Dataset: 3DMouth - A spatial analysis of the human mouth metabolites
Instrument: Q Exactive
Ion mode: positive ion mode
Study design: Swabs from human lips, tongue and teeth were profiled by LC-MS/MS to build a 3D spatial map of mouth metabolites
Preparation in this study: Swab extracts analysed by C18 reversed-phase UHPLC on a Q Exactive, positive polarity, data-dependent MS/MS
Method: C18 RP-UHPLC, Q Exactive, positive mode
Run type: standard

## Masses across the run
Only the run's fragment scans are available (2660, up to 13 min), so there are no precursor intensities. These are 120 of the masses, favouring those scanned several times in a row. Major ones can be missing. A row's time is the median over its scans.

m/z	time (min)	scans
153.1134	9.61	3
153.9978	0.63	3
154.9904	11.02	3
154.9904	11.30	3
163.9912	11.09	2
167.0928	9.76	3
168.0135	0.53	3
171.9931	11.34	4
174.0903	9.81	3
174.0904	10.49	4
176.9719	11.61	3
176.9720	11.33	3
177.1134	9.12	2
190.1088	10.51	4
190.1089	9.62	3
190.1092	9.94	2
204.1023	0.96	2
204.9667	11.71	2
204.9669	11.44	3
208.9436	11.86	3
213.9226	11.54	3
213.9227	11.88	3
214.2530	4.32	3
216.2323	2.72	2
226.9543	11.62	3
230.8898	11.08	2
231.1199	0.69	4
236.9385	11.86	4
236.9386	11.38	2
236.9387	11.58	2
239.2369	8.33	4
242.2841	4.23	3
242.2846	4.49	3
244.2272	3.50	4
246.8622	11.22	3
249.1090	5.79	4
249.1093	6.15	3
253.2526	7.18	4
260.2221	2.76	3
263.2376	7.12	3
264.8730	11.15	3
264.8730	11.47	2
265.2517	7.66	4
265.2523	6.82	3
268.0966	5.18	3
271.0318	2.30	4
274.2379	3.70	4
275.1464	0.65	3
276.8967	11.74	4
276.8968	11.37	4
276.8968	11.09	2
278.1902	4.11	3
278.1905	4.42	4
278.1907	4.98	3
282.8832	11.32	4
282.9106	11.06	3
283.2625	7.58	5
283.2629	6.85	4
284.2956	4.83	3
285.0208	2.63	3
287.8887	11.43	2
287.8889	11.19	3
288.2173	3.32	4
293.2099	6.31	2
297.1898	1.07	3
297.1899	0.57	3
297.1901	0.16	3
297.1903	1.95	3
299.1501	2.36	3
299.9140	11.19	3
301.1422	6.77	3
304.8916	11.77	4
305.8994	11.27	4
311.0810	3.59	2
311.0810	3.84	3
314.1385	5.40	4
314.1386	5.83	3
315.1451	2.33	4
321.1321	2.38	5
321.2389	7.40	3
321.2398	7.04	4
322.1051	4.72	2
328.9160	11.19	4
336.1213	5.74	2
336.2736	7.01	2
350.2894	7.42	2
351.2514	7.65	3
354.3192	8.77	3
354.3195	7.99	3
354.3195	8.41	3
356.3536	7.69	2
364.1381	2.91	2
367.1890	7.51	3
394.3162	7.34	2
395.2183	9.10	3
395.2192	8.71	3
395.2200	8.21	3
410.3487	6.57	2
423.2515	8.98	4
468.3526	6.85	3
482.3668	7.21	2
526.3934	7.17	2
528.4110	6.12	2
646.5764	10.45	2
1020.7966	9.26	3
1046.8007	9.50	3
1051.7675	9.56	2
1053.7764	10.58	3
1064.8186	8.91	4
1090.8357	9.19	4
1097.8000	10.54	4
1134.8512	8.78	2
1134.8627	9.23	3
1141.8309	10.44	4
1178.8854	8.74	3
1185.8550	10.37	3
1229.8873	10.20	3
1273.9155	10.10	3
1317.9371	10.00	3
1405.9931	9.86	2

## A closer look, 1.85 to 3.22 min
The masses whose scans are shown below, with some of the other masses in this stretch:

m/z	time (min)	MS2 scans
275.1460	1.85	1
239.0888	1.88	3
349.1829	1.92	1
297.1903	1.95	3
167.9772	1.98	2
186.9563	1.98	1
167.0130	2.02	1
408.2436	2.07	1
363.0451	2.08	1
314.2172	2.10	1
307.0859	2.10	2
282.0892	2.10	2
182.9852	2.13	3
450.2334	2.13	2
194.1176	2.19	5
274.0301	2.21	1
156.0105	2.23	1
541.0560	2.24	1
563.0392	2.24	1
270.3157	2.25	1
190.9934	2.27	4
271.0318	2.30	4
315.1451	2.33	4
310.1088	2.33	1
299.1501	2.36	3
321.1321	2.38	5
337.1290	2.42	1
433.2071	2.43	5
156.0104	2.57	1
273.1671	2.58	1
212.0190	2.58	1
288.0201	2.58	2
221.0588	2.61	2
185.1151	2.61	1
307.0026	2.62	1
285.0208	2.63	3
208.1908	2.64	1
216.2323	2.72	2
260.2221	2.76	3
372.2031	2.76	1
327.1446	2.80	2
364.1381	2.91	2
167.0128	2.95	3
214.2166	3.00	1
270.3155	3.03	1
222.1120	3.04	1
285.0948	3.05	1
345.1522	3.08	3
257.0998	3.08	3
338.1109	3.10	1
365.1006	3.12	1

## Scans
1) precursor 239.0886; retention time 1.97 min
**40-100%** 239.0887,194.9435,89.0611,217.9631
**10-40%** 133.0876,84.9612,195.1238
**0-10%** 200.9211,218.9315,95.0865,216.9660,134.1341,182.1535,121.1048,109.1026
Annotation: Ion formula C10H16NaO5+; adduct and structure open. This ion alone may not settle the call.

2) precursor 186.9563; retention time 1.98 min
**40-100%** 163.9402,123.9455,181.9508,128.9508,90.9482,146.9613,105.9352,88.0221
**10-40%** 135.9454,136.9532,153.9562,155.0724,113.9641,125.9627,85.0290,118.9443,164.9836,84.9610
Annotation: Likely inorganic or metal-containing ion.

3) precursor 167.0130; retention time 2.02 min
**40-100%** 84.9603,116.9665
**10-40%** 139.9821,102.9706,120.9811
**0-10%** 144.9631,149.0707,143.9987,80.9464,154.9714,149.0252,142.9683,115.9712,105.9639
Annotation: Likely inorganic or metal-containing ion.

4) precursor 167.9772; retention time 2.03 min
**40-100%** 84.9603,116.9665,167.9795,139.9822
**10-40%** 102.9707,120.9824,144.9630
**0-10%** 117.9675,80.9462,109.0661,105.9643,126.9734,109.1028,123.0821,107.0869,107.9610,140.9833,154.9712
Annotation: Likely inorganic or metal-containing ion.

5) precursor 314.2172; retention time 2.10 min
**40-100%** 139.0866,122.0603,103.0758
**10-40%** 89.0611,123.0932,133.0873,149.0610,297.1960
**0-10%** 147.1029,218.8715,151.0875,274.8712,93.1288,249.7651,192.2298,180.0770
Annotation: Best ion formula, uncertain: C13H32NO7+.
Fragment ions:
m/z 89.0611 C4H9O2+
m/z 103.0758 C5H11O2+
m/z 133.0873 C6H13O3+
m/z 147.1029 C7H15O3+
m/z 149.0610 C9H9O2+

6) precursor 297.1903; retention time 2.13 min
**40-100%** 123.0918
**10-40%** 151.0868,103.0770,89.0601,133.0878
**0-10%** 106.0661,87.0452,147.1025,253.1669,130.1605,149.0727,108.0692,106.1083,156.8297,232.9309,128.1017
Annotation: Best ion formula, uncertain: C13H29O7+. Some main peaks are unassigned, so the spectrum may be mixed.

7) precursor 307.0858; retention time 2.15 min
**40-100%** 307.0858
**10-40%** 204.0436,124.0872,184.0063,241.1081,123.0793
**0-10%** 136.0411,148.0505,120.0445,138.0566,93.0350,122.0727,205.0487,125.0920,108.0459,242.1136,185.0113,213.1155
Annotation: Likely Cc1cc(C)nc(NS(=O)(=O)c2ccc(NC=O)cc2)n1 (C13H14N4O3S, [M+H]+).
Structure candidates for C13H14N4O3S [M+H]+, most likely first:
Cc1cc(C)nc(NS(=O)(=O)c2ccc(NC=O)cc2)n1 (0.73)
not listed (0.27)
Fragment ions:
m/z 93.0350 C6H5O+
m/z 108.0459 C6H6NO+
m/z 120.0445 C7H6NO+
m/z 122.0727 C6H8N3+
m/z 124.0872 C6H10N3+
m/z 136.0411 C7H6NO2+
m/z 138.0566 C7H8NO2+
m/z 148.0505 C7H6N3O+
m/z 184.0063 C7H6NO3S+
m/z 204.0436 C6H10N3O3S+
m/z 241.1081 C13H13N4O+ (loss of H2O2S)
m/z 307.0858 C13H15N4O3S+ precursor

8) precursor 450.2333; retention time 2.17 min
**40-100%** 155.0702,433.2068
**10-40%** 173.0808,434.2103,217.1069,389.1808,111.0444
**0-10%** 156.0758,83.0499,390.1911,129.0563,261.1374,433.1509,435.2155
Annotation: Likely 1,4,7,14,17,20-hexaoxacyclohexacosane-8,13,21,26-tetrone, O=C1CCCCC(=O)OCCOCCOC(=O)CCCCC(=O)OCCOCCO1 (C20H32O10, [M+NH4]+). Likely class: Carboxylic acids and derivatives.
Structure candidates for C20H32O10 [M+NH4]+, most likely first:
1,4,7,14,17,20-hexaoxacyclohexacosane-8,13,21,26-tetrone, O=C1CCCCC(=O)OCCOCCOC(=O)CCCCC(=O)OCCOCCO1 (0.74)
not listed (0.26)
Fragment ions:
m/z 83.0499 C5H7O+
m/z 111.0444 C6H7O2+
m/z 155.0702 C8H11O3+
m/z 173.0808 C8H13O4+
m/z 217.1069 C10H17O5+
m/z 389.1808 C18H29O9+ (loss of C2H7NO)
m/z 433.2068 C20H33O10+ (loss of NH3)

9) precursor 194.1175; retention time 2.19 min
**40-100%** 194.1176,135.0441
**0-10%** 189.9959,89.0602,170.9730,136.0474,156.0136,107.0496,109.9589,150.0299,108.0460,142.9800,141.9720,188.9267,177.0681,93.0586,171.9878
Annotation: Best ion formula, uncertain: C11H16NO2+.
Fragment ions:
m/z 107.0496 C7H7O+ (loss of C4H9NO)
m/z 108.0460 C6H6NO+ (loss of C5H10O)
m/z 135.0441 C8H7O2+ (loss of C3H9N)
m/z 194.1176 C11H16NO2+ precursor

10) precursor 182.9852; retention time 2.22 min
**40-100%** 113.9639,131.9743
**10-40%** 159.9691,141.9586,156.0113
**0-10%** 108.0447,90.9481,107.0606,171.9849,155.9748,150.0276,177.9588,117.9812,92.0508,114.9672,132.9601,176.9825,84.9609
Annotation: Likely inorganic or metal-containing ion.

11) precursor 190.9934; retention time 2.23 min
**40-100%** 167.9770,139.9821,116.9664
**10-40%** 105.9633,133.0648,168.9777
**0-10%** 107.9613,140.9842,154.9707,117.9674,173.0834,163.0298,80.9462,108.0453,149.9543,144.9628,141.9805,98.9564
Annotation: Likely inorganic or metal-containing ion.

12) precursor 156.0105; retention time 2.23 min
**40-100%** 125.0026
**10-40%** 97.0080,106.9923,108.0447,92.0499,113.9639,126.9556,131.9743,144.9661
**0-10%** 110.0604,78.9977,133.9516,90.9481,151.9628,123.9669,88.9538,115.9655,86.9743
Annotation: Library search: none. No confident formula. Neutral losses: C3H6 to 113.9639. By mass alone: 92.0499 C6H6N+.

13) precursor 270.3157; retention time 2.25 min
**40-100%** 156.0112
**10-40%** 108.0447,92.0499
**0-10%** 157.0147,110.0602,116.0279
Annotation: Best ion formula, uncertain: C18H40N+. A better scan would help confirm this. Some main peaks are unassigned, so the spectrum may be mixed.

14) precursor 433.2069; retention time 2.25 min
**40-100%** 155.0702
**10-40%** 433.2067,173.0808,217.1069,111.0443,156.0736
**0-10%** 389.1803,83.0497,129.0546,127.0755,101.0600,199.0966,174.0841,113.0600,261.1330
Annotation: [M+H]+ of C20H32O10; best candidate, uncertain: 1,4,7,14,17,20-hexaoxacyclohexacosane-8,13,21,26-tetrone, O=C1CCCCC(=O)OCCOCCOC(=O)CCCCC(=O)OCCOCCO1. Likely class: Carboxylic acids and derivatives.
Structure candidates for C20H32O10 [M+H]+, most likely first:
1,4,7,14,17,20-hexaoxacyclohexacosane-8,13,21,26-tetrone, O=C1CCCCC(=O)OCCOCCOC(=O)CCCCC(=O)OCCOCCO1 (0.67)
not listed (0.33)
Fragment ions:
m/z 83.0497 C5H7O+
m/z 111.0443 C6H7O2+
m/z 127.0755 C7H11O2+
m/z 129.0546 C6H9O3+
m/z 155.0702 C8H11O3+
m/z 173.0808 C8H13O4+
m/z 217.1069 C10H17O5+
m/z 389.1803 C18H29O9+ (loss of C2H4O)
m/z 433.2067 C20H33O10+ precursor

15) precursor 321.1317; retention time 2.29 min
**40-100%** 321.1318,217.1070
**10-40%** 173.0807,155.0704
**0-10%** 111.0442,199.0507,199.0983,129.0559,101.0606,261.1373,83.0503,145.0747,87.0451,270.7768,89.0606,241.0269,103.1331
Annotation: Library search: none. No confident formula.

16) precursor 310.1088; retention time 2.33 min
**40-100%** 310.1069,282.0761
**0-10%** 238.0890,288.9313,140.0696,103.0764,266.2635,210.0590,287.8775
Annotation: C18H16NO4+; most likely C18H15NO4 as [M+H]+. No structure assigned. A better scan would help confirm this.
Fragment ions:
m/z 238.0890 C15H12NO2+ (loss of C3H4O2)
m/z 282.0761 C16H12NO4+ (loss of C2H4)
m/z 310.1069 C18H16NO4+ precursor

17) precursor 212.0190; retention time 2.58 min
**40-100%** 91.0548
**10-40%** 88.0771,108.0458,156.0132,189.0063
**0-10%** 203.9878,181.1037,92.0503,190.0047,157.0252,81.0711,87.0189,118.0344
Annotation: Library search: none. Candidate ion formulas, none certain: C9H10NOS2+, score 0.47.

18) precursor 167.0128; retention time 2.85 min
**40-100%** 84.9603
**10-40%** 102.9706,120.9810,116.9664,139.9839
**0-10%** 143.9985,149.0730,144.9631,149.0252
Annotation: Likely inorganic or metal-containing ion.

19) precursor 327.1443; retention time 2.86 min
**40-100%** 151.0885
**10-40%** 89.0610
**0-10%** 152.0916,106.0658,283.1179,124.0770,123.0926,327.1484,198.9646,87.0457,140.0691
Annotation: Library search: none. No confident formula. By mass alone: 123.0926 C7H11N2+, 106.0658 C7H8N+, 89.0610 C4H9O2+. Often a marker: 89.0610 (polyethylene glycol unit); isomers are possible.

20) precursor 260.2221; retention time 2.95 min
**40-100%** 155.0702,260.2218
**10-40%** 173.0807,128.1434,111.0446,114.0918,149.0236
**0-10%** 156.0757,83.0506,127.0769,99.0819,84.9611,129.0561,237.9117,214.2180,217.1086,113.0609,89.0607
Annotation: Best ion formula, uncertain: C14H30NO3+. A better scan would help confirm this.

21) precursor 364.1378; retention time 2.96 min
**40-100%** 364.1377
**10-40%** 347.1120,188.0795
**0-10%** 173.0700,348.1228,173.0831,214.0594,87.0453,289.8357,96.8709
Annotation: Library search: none. No confident formula. Neutral losses: NH3 to 347.1120. By mass alone: 87.0453 C4H7O2+.

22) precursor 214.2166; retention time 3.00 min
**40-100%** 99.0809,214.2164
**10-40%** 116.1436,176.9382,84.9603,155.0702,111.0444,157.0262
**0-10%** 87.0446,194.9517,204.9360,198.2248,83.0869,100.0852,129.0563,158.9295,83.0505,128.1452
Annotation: C13H28NO+; most likely C13H27NO as [M+H]+. No structure assigned.
Fragment ions:
m/z 83.0505 C5H7O+
m/z 83.0869 C6H11+
m/z 99.0809 C6H11O+
m/z 116.1436 C7H18N+ (loss of C6H10O)
m/z 128.1452 C8H18N+ (loss of C5H10O)
m/z 214.2164 C13H28NO+ precursor

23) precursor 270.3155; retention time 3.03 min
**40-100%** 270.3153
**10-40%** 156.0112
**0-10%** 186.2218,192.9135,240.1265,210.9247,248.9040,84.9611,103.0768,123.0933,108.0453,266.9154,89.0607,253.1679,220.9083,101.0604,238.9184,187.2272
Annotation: Best ion formula, uncertain: C18H40N+.

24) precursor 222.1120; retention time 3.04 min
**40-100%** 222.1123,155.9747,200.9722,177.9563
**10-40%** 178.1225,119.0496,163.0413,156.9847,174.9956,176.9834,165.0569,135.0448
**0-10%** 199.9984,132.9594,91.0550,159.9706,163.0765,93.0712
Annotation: Ion formula C12H16NO3+; adduct and structure open. A better scan would help confirm this. Some main peaks are unassigned, so the spectrum may be mixed.

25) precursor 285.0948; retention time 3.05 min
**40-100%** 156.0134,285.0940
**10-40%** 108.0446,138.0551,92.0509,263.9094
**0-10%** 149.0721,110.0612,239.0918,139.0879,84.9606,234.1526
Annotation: Best ion formula, uncertain: C11H18NaO7+. This ion alone may not settle the call. Some main peaks are unassigned, so the spectrum may be mixed.

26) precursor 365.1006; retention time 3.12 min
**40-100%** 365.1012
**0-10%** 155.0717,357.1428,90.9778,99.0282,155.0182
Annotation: Best ion formula, uncertain: C19H18NaO6+. A better scan would help confirm this.

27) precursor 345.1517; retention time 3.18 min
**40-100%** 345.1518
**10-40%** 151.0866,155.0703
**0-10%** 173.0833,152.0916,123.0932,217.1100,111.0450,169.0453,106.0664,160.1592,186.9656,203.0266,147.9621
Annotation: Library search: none. No confident formula. By mass alone: 123.0932 C7H11N2+, 106.0664 C7H8N+.

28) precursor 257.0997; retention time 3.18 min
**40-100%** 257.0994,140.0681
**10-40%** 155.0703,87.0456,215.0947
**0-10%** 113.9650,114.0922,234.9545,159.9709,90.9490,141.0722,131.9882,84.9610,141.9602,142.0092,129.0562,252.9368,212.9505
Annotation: Ion formula C10H18NaO6+; adduct and structure open. This ion alone may not settle the call.

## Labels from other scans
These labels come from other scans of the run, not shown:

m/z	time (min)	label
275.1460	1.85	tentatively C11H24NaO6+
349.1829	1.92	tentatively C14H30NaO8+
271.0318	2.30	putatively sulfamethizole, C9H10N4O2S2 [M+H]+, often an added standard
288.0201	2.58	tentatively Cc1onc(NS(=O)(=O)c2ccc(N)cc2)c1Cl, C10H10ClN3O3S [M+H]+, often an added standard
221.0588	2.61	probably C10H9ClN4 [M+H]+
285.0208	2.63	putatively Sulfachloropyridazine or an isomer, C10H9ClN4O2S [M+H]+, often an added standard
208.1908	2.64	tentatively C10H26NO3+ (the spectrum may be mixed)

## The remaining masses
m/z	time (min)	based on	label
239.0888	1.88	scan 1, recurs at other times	probably C10H16NaO5+ (perhaps background, or a peak's tail)
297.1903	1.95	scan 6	tentatively C13H29O7+ (the spectrum may be mixed)
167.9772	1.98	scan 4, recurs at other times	probably an inorganic or metal-containing ion (perhaps background, or a peak's tail)
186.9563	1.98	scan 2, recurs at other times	probably an inorganic or metal-containing ion (perhaps background, or a peak's tail)
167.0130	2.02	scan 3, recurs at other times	probably an inorganic or metal-containing ion (perhaps background, or a peak's tail)
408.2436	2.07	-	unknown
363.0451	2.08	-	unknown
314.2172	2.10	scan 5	tentatively C13H32NO7+
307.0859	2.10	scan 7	likely Cc1cc(C)nc(NS(=O)(=O)c2ccc(NC=O)cc2)n1, C13H14N4O3S [M+H]+
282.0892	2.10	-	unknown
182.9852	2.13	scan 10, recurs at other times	probably an inorganic or metal-containing ion (perhaps background, or a peak's tail)
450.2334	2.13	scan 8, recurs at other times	likely 1,4,7,14,17,20-hexaoxacyclohexacosane-8,13,21,26-tetrone, C20H32O10 [M+NH4]+, usually a lab contaminant (perhaps background, or a peak's tail)
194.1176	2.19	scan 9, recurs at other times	tentatively C11H16NO2+ (perhaps background, or a peak's tail)
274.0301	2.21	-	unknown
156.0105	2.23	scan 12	unknown
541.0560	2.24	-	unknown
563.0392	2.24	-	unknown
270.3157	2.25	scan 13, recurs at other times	tentatively C18H40N+ (the spectrum may be mixed) (perhaps background, or a peak's tail)
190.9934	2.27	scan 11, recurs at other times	probably an inorganic or metal-containing ion (perhaps background, or a peak's tail)
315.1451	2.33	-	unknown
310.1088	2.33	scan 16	probably C18H15NO4 [M+H]+
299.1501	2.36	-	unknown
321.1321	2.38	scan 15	unknown
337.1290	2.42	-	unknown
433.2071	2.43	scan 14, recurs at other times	tentatively 1,4,7,14,17,20-hexaoxacyclohexacosane-8,13,21,26-tetrone, C20H32O10 [M+H]+, usually a lab contaminant (perhaps background, or a peak's tail)
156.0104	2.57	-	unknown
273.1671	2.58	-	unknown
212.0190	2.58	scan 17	unknown
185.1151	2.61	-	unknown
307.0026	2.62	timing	probably [M+Na]+ of the molecule that gives 285.0208 (putatively Sulfachloropyridazine or an isomer), often an added standard
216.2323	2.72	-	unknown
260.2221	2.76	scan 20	tentatively C14H30NO3+
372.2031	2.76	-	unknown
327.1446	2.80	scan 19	unknown
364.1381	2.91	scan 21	unknown
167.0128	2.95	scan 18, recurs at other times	probably an inorganic or metal-containing ion (perhaps background, or a peak's tail)
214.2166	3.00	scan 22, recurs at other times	probably C13H27NO [M+H]+ (perhaps background, or a peak's tail)
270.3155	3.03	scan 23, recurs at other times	tentatively C18H40N+ (perhaps background, or a peak's tail)
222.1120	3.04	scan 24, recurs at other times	probably C12H16NO3+ (the spectrum may be mixed) (perhaps background, or a peak's tail)
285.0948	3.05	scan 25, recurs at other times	tentatively C11H18NaO7+ (the spectrum may be mixed) (perhaps background, or a peak's tail)
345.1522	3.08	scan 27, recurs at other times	unknown (perhaps background, or a peak's tail)
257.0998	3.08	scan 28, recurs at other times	probably C10H18NaO6+ (perhaps background, or a peak's tail)
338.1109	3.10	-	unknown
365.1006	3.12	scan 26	tentatively C19H18NaO6+

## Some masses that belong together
- At 2.63 min, 2 masses probably come from one molecule, putatively Sulfachloropyridazine or an isomer (C10H9ClN4O2S), often an added standard: 285.0208 [M+H]+ and 307.0026 [M+Na]+.